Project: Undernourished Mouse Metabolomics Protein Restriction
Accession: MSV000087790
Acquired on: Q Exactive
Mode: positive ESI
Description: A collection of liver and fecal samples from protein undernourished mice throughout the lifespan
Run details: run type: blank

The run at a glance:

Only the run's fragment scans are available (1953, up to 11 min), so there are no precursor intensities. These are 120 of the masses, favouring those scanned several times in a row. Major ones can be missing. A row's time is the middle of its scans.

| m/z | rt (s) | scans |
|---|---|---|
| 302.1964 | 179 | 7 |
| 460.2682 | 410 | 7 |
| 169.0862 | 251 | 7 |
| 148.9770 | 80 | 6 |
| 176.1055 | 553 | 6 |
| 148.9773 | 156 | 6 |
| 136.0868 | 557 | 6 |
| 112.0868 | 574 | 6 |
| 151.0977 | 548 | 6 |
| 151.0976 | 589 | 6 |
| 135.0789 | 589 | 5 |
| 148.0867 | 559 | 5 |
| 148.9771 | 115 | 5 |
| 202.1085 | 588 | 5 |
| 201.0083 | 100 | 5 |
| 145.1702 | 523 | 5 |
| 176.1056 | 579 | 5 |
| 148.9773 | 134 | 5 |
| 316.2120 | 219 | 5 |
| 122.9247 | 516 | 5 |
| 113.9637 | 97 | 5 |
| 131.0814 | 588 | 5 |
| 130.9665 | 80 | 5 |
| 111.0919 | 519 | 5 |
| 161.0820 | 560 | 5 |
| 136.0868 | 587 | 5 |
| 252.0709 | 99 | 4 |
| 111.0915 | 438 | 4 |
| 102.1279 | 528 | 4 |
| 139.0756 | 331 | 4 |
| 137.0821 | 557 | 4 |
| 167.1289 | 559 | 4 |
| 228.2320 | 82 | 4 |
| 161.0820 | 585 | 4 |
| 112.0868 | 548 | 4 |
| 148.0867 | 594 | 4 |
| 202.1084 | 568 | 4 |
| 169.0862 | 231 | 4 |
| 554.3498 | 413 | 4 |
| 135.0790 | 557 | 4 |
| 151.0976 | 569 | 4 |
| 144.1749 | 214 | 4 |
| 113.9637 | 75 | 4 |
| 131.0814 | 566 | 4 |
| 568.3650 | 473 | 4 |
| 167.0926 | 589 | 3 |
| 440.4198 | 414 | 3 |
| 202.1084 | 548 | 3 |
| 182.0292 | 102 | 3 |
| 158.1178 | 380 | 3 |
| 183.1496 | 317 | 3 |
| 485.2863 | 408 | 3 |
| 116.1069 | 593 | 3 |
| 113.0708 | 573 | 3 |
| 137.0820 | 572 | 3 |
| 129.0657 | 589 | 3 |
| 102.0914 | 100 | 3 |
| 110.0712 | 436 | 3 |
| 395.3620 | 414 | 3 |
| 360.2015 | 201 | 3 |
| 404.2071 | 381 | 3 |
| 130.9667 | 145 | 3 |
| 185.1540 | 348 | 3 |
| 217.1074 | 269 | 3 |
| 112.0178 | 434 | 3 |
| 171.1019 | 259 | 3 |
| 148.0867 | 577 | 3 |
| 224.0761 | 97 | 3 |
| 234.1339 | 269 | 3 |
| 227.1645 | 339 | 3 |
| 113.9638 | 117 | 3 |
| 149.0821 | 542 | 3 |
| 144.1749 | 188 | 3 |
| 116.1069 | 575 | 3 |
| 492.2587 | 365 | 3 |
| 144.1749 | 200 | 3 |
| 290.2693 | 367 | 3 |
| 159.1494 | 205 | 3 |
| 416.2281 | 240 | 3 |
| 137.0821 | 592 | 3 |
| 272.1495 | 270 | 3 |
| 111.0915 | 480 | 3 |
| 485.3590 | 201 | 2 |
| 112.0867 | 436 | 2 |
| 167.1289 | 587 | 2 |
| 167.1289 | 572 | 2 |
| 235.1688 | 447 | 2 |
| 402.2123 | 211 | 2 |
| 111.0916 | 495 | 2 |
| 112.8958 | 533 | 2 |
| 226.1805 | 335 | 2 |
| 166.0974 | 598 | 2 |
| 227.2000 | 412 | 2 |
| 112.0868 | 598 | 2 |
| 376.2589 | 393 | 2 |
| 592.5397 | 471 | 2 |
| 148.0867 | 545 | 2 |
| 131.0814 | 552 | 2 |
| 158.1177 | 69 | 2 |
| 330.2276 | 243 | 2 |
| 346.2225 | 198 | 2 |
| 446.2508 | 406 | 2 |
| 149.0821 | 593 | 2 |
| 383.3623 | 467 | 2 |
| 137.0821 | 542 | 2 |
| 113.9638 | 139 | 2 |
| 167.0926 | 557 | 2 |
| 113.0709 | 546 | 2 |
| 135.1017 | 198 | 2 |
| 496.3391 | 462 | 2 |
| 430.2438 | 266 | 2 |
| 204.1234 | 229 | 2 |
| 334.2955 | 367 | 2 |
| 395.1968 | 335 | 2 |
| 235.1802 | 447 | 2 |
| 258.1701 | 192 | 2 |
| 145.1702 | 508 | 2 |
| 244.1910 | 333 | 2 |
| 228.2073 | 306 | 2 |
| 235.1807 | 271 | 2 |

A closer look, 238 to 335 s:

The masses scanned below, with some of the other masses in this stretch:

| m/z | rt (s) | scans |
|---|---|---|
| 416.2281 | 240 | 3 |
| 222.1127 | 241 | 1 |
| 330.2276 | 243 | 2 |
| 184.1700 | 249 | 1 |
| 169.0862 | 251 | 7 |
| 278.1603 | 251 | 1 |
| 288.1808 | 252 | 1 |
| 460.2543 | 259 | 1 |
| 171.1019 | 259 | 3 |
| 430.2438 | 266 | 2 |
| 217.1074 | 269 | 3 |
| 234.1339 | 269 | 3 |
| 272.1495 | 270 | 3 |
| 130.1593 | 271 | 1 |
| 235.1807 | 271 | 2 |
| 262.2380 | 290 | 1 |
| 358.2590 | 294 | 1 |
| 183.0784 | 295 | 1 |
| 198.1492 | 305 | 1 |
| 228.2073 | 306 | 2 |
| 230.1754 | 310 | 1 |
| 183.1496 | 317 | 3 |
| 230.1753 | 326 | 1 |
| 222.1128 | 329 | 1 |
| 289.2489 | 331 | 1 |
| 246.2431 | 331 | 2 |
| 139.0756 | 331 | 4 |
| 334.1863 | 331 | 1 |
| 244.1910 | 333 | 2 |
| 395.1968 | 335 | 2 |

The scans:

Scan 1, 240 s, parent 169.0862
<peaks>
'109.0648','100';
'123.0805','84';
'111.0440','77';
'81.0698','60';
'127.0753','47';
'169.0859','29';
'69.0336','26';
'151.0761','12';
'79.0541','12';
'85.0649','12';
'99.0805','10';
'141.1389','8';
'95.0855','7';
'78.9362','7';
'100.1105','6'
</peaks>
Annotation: Likely formula C9H12O3 ([M+H]+, ion C9H13O3+).
Peaks:
  m/z 169.0859 C9H13O3+ precursor
  m/z 127.0753 C7H11O2+ loss of C2H2O
  m/z 123.0805 C8H11O+ loss of CH2O2
  m/z 111.0440 C6H7O2+ loss of C3H6O
  m/z 109.0648 C7H9O+ loss of C2H4O2
  m/z 99.0805 C6H11O+ loss of C3H2O2
  m/z 95.0855 C7H11+ loss of C2H2O3
  m/z 85.0649 C5H9O+ loss of C4H4O2
  m/z 81.0698 C6H9+ loss of C3H4O3
  m/z 79.0541 C6H7+ loss of C3H6O3
  m/z 69.0336 C4H5O+ loss of C5H8O2
Chance of each structure for C9H12O3 [M+H]+:
  3-methyl-2-(3-oxobutyl)-2H-furan-5-one, CC(=O)CCC1OC(=O)C=C1C (0.40)
  3,5-dimethyl-5-(2-oxopropyl)furan-2-one, CC(=O)CC1(C)C=C(C)C(=O)O1 (0.10)
  CC(=O)CCC1=C(C)COC1=O (in silico) (0.05)
  other (0.45)

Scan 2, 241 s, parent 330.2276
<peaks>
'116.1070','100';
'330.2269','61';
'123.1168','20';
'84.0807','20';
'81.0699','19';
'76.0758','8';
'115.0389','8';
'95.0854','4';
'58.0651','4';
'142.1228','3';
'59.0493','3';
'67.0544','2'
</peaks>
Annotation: Likely formula C17H31NO5 ([M+H]+, ion C17H32NO5+). Class: Fatty Acyls.
Peaks:
  m/z 330.2269 C17H32NO5+ precursor
  m/z 123.1168 C9H15+
  m/z 116.1070 C6H14NO+
  m/z 115.0389 C5H7O3+
  m/z 84.0807 C5H10N+
  m/z 81.0699 C6H9+
  m/z 76.0758 C3H10NO+
Chance of each structure for C17H31NO5 [M+H]+:
  COCCN1C(C)(C)CC(OC(=O)CCCC(=O)O)CC1(C)C (in silico) (0.09)
  COCCN1C(C)(C)CC(OC(=O)CCC(=O)OC)CC1(C)C (in silico) (0.06)
  other (0.85)

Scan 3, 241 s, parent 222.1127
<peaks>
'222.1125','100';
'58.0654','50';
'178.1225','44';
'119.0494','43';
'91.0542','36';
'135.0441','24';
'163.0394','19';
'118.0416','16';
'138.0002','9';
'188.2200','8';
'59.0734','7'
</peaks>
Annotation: The ion is C12H16NO3+.
Peaks:
  m/z 222.1125 C12H16NO3+ precursor
  m/z 178.1225 C11H16NO+ loss of CO2
  m/z 163.0394 C9H7O3+ loss of C3H9N
  m/z 135.0441 C8H7O2+ loss of C4H9NO
  m/z 119.0494 C8H7O+ loss of C4H9NO2
  m/z 118.0416 C8H6O+•
  m/z 91.0542 C7H7+ loss of C5H9NO3
  m/z 58.0654 C3H8N+ loss of C9H8O3

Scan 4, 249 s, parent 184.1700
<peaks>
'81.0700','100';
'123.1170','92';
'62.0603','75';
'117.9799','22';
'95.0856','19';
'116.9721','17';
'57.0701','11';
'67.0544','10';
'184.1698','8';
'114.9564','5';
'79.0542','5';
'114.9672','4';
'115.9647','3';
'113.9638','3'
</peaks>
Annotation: The ion is C11H22NO+.
Peaks:
  m/z 184.1698 C11H22NO+ precursor
  m/z 123.1170 C9H15+ loss of C2H7NO
  m/z 95.0856 C7H11+ loss of C4H11NO
  m/z 81.0700 C6H9+ loss of C5H13NO
  m/z 79.0542 C6H7+
  m/z 67.0544 C5H7+ loss of C6H15NO
  m/z 62.0603 C2H8NO+ loss of C9H14
  m/z 57.0701 C4H9+ loss of C7H13NO

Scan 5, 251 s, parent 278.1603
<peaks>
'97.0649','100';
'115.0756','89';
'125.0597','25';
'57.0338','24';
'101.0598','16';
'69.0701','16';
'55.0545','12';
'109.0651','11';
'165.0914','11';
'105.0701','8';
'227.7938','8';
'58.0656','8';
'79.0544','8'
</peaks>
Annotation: Likely formula C12H20O6 ([M+NH4]+, ion C12H24NO6+).
Peaks:
  m/z 165.0914 C10H13O2+
  m/z 125.0597 C7H9O2+
  m/z 115.0756 C6H11O2+ loss of C6H13NO4
  m/z 109.0651 C7H9O+
  m/z 105.0701 C8H9+
  m/z 101.0598 C5H9O2+ loss of C7H15NO4
  m/z 97.0649 C6H9O+ loss of C6H15NO5
  m/z 79.0544 C6H7+
  m/z 69.0701 C5H9+
  m/z 57.0338 C3H5O+
  m/z 55.0545 C4H7+

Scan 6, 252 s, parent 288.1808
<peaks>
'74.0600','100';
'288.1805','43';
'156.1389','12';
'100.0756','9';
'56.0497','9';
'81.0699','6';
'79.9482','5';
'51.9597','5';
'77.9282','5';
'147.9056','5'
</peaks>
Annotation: Likely formula C14H25NO5 ([M+H]+, ion C14H26NO5+).
Peaks:
  m/z 288.1805 C14H26NO5+ precursor
  m/z 156.1389 C9H18NO+ loss of C5H8O4
  m/z 100.0756 C5H10NO+ loss of C9H16O4
  m/z 81.0699 C6H9+
  m/z 74.0600 C3H8NO+
  m/z 56.0497 C3H6N+
Chance of each structure for C14H25NO5 [M+H]+:
  COC(=O)CCC(=O)OC1CC(C)(C)N(O)C(C)(C)C1 (0.16)
  CC1(C)CC(OC(=O)CCCC(=O)O)CC(C)(C)N1O (in silico) (0.11)
  CC(CC(=O)O)C(=O)OC1CC(C)(C)N(O)C(C)(C)C1 (0.04)
  other (0.69)

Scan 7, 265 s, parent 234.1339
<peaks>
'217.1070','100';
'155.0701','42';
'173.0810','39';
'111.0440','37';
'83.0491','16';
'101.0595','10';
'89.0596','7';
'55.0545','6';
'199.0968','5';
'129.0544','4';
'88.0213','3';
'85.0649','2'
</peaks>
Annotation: The ion is C10H20NO5+.
Peaks:
  m/z 217.1070 C10H17O5+ loss of NH3
  m/z 199.0968 C10H15O4+ loss of H2O + NH3
  m/z 173.0810 C8H13O4+ loss of C2H7NO
  m/z 155.0701 C8H11O3+
  m/z 111.0440 C6H7O2+
  m/z 101.0595 C5H9O2+ loss of C5H11NO3
  m/z 89.0596 C4H9O2+ loss of C6H11NO3
  m/z 83.0491 C5H7O+ loss of C5H13NO4
  m/z 55.0545 C4H7+ loss of C6H13NO5

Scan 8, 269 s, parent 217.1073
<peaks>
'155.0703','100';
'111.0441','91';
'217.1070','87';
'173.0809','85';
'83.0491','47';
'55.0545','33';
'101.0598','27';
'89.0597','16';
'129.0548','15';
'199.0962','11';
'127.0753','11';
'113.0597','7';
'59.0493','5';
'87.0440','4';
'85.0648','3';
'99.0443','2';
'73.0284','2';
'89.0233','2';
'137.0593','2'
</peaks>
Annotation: The ion is C10H17O5+.
Peaks:
  m/z 217.1070 C10H17O5+ precursor
  m/z 199.0962 C10H15O4+ loss of H2O
  m/z 173.0809 C8H13O4+ loss of C2H4O
  m/z 155.0703 C8H11O3+ loss of C2H6O2
  m/z 129.0548 C6H9O3+ loss of C4H8O2
  m/z 127.0753 C7H11O2+ loss of C3H6O3
  m/z 113.0597 C6H9O2+ loss of C4H8O3
  m/z 111.0441 C6H7O2+ loss of C4H10O3
  m/z 101.0598 C5H9O2+ loss of C5H8O3
  m/z 89.0597 C4H9O2+ loss of C6H8O3
  m/z 87.0440 C4H7O2+ loss of C6H10O3
  m/z 83.0491 C5H7O+ loss of C5H10O4
  m/z 59.0493 C3H7O+ loss of C7H10O4
  m/z 55.0545 C4H7+ loss of C6H10O5

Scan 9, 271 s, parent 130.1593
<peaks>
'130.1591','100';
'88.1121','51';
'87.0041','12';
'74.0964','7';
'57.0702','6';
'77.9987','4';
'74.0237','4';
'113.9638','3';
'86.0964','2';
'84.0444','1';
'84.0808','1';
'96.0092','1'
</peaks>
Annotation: The ion is C8H20N+. Class: Organonitrogen compounds.
Peaks:
  m/z 130.1591 C8H20N+ precursor
  m/z 88.1121 C5H14N+ loss of C3H6
  m/z 86.0964 C5H12N+ loss of C3H8
  m/z 74.0964 C4H12N+ loss of C4H8
  m/z 57.0702 C4H9+ loss of C4H11N

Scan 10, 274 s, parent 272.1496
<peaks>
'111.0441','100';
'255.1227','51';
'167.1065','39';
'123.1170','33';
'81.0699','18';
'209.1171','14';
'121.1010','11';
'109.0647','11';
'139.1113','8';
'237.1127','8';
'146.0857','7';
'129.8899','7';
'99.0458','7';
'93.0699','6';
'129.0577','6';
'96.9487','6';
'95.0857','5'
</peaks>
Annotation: Likely formula C13H18O5 ([M+NH4]+, ion C13H22NO5+).
Peaks:
  m/z 255.1227 C13H19O5+ loss of NH3
  m/z 209.1171 C12H17O3+ loss of CH5NO2
  m/z 167.1065 C10H15O2+ loss of C3H7NO3
  m/z 139.1113 C9H15O+ loss of C4H7NO4
  m/z 123.1170 C9H15+ loss of C4H7NO5
  m/z 121.1010 C9H13+ loss of C4H9NO5
  m/z 111.0441 C6H7O2+ loss of C7H15NO3
  m/z 109.0647 C7H9O+ loss of C6H13NO4
  m/z 95.0857 C7H11+ loss of C6H11NO5
  m/z 93.0699 C7H9+ loss of C6H13NO5
  m/z 81.0699 C6H9+ loss of C7H13NO5

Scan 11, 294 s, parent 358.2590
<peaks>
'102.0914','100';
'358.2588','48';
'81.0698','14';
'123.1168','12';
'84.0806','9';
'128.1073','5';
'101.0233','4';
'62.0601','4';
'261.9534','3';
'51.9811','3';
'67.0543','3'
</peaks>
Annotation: Tentative composition C19H36NO5+.
Peaks:
  m/z 358.2588 C19H36NO5+ precursor
  m/z 128.1073 C7H14NO+
  m/z 123.1168 C9H15+
  m/z 102.0914 C5H12NO+
  m/z 101.0233 C4H5O3+
  m/z 84.0806 C5H10N+
  m/z 81.0698 C6H9+
Chance of each structure for C19H35NO5 [M+H]+:
  CCCCOC(=O)CCC(=O)OC1CC(C)(C)N(CCO)C(C)(C)C1 (in silico) (0.12)
  other (0.88)

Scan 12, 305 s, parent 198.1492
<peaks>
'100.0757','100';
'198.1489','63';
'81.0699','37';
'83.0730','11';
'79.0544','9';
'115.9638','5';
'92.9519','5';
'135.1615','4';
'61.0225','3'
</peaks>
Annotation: The ion is C11H20NO2+.
Peaks:
  m/z 198.1489 C11H20NO2+ precursor
  m/z 100.0757 C5H10NO+ loss of C6H10O
  m/z 81.0699 C6H9+ loss of C5H11NO2
  m/z 79.0544 C6H7+ loss of C5H13NO2

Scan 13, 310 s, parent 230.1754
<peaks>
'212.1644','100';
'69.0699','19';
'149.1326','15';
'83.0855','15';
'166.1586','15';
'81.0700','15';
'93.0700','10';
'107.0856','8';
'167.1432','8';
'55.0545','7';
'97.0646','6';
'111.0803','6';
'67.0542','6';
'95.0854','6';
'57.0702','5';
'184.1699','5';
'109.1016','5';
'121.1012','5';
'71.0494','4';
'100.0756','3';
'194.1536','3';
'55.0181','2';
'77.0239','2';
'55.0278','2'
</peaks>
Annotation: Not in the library, but it fragments like a known compound (CCCC(C)CC(CN)CC(=O)O) offset by +42.0106 = +C2H2O. So [M+H]+ of C12H23NO3. The formula is firmer than the structure.
Peaks:
  m/z 212.1644 C12H22NO2+ loss of H2O
  m/z 194.1536 C12H20NO+ loss of 2 H2O
  m/z 167.1432 C11H19O+ loss of CH5NO2
  m/z 111.0803 C7H11O+ loss of C5H13NO2
  m/z 109.1016 C8H13+ loss of C4H11NO3
  m/z 107.0856 C8H11+
  m/z 100.0756 C5H10NO+ loss of C7H14O2
  m/z 97.0646 C6H9O+ loss of C6H15NO2
  m/z 95.0854 C7H11+ loss of C5H13NO3
  m/z 93.0700 C7H9+
  m/z 83.0855 C6H11+ loss of C6H13NO3
  m/z 81.0700 C6H9+ loss of C6H15NO3
  m/z 71.0494 C4H7O+ loss of C8H17NO2
  m/z 69.0699 C5H9+ loss of C7H15NO3
  m/z 67.0542 C5H7+ loss of C7H17NO3
  m/z 57.0702 C4H9+ loss of C8H15NO3
  m/z 55.0545 C4H7+ loss of C8H17NO3
  m/z 55.0181 C3H3O+ loss of C9H21NO2

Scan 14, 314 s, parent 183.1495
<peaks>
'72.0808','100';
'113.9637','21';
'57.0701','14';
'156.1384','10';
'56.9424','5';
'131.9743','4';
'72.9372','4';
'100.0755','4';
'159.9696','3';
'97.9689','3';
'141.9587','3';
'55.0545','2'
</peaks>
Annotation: Likely formula C10H18N2O ([M+H]+, ion C10H19N2O+).
Peaks:
  m/z 156.1384 C9H18NO+ loss of HCN
  m/z 72.0808 C4H10N+ loss of C6H9NO
  m/z 57.0701 C4H9+ loss of C6H10N2O

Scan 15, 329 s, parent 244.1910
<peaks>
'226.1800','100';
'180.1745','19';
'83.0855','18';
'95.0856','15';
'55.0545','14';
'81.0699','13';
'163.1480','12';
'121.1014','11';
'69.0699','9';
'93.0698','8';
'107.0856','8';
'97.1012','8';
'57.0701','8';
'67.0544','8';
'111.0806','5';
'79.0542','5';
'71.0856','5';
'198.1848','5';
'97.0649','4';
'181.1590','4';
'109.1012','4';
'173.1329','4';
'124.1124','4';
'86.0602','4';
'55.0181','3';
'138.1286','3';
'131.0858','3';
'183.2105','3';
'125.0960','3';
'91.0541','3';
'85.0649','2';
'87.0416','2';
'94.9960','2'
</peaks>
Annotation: Likely formula C13H25NO3 ([M+H]+, ion C13H26NO3+). Class: Fatty Acyls.
Peaks:
  m/z 226.1800 C13H24NO2+ loss of H2O
  m/z 198.1848 C12H24NO+ loss of CH2O2
  m/z 181.1590 C12H21O+ loss of CH5NO2
  m/z 180.1745 C12H22N+ loss of CH2O2 + H2O
  m/z 163.1480 C12H19+
  m/z 121.1014 C9H13+
  m/z 111.0806 C7H11O+ loss of C6H15NO2
  m/z 107.0856 C8H11+
  m/z 97.1012 C7H13+ loss of C6H13NO3
  m/z 97.0649 C6H9O+ loss of C7H17NO2
  m/z 95.0856 C7H11+ loss of C6H15NO3
  m/z 93.0698 C7H9+
  m/z 83.0855 C6H11+ loss of C7H15NO3
  m/z 81.0699 C6H9+ loss of C7H17NO3
  m/z 79.0542 C6H7+
  m/z 71.0856 C5H11+ loss of C8H15NO3
  m/z 69.0699 C5H9+ loss of C8H17NO3
  m/z 67.0544 C5H7+ loss of C8H19NO3
  m/z 57.0701 C4H9+ loss of C9H17NO3
  m/z 55.0545 C4H7+ loss of C9H19NO3
Chance of each structure for C13H25NO3 [M+H]+:
  13-amino-13-oxotridecanoic acid, NC(=O)CCCCCCCCCCCC(=O)O (in silico) (0.21)
  other (0.79)

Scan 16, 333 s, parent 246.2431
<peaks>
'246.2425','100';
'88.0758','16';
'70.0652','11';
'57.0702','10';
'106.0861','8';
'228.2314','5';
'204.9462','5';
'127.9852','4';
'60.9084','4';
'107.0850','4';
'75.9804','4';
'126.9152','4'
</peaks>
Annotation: The ion is C14H32NO2+.
Peaks:
  m/z 246.2425 C14H32NO2+ precursor
  m/z 228.2314 C14H30NO+ loss of H2O
  m/z 107.0850 C8H11+
  m/z 57.0702 C4H9+ loss of C10H23NO2

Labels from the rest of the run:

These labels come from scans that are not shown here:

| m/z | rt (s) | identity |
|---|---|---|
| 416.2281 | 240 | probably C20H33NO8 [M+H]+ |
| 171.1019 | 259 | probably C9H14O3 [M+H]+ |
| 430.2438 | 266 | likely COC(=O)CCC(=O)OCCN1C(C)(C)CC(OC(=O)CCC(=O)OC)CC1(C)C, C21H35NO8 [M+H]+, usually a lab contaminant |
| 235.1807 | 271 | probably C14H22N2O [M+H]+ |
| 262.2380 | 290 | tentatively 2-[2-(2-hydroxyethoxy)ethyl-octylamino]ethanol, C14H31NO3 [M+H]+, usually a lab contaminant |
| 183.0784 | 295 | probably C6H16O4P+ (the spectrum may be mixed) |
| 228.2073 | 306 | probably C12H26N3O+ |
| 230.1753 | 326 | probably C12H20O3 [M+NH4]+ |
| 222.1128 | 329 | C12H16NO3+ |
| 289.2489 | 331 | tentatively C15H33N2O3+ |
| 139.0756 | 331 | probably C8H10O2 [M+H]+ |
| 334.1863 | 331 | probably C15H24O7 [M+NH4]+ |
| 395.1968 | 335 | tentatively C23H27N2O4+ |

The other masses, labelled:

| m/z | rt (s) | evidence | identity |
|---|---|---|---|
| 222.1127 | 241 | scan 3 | C12H16NO3+ |
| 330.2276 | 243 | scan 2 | probably C17H31NO5 [M+H]+ |
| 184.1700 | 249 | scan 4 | C11H22NO+ |
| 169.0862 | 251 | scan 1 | probably C9H12O3 [M+H]+ |
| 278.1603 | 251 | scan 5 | probably C12H20O6 [M+NH4]+ |
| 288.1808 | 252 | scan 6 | probably C14H25NO5 [M+H]+ |
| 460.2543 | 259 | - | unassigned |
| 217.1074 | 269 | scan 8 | C10H17O5+ |
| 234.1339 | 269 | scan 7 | C10H20NO5+ |
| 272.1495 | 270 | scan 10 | probably C13H18O5 [M+NH4]+ |
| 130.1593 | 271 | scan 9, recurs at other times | C8H20N+ (perhaps background, or a peak's tail) |
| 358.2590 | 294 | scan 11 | tentatively C19H36NO5+ |
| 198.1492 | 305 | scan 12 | C11H20NO2+ |
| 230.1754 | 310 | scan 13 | probably C12H23NO3 [M+H]+ |
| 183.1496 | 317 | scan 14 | probably C10H18N2O [M+H]+ |
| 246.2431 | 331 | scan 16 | C14H32NO2+ |
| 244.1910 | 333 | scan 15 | probably C13H25NO3 [M+H]+ |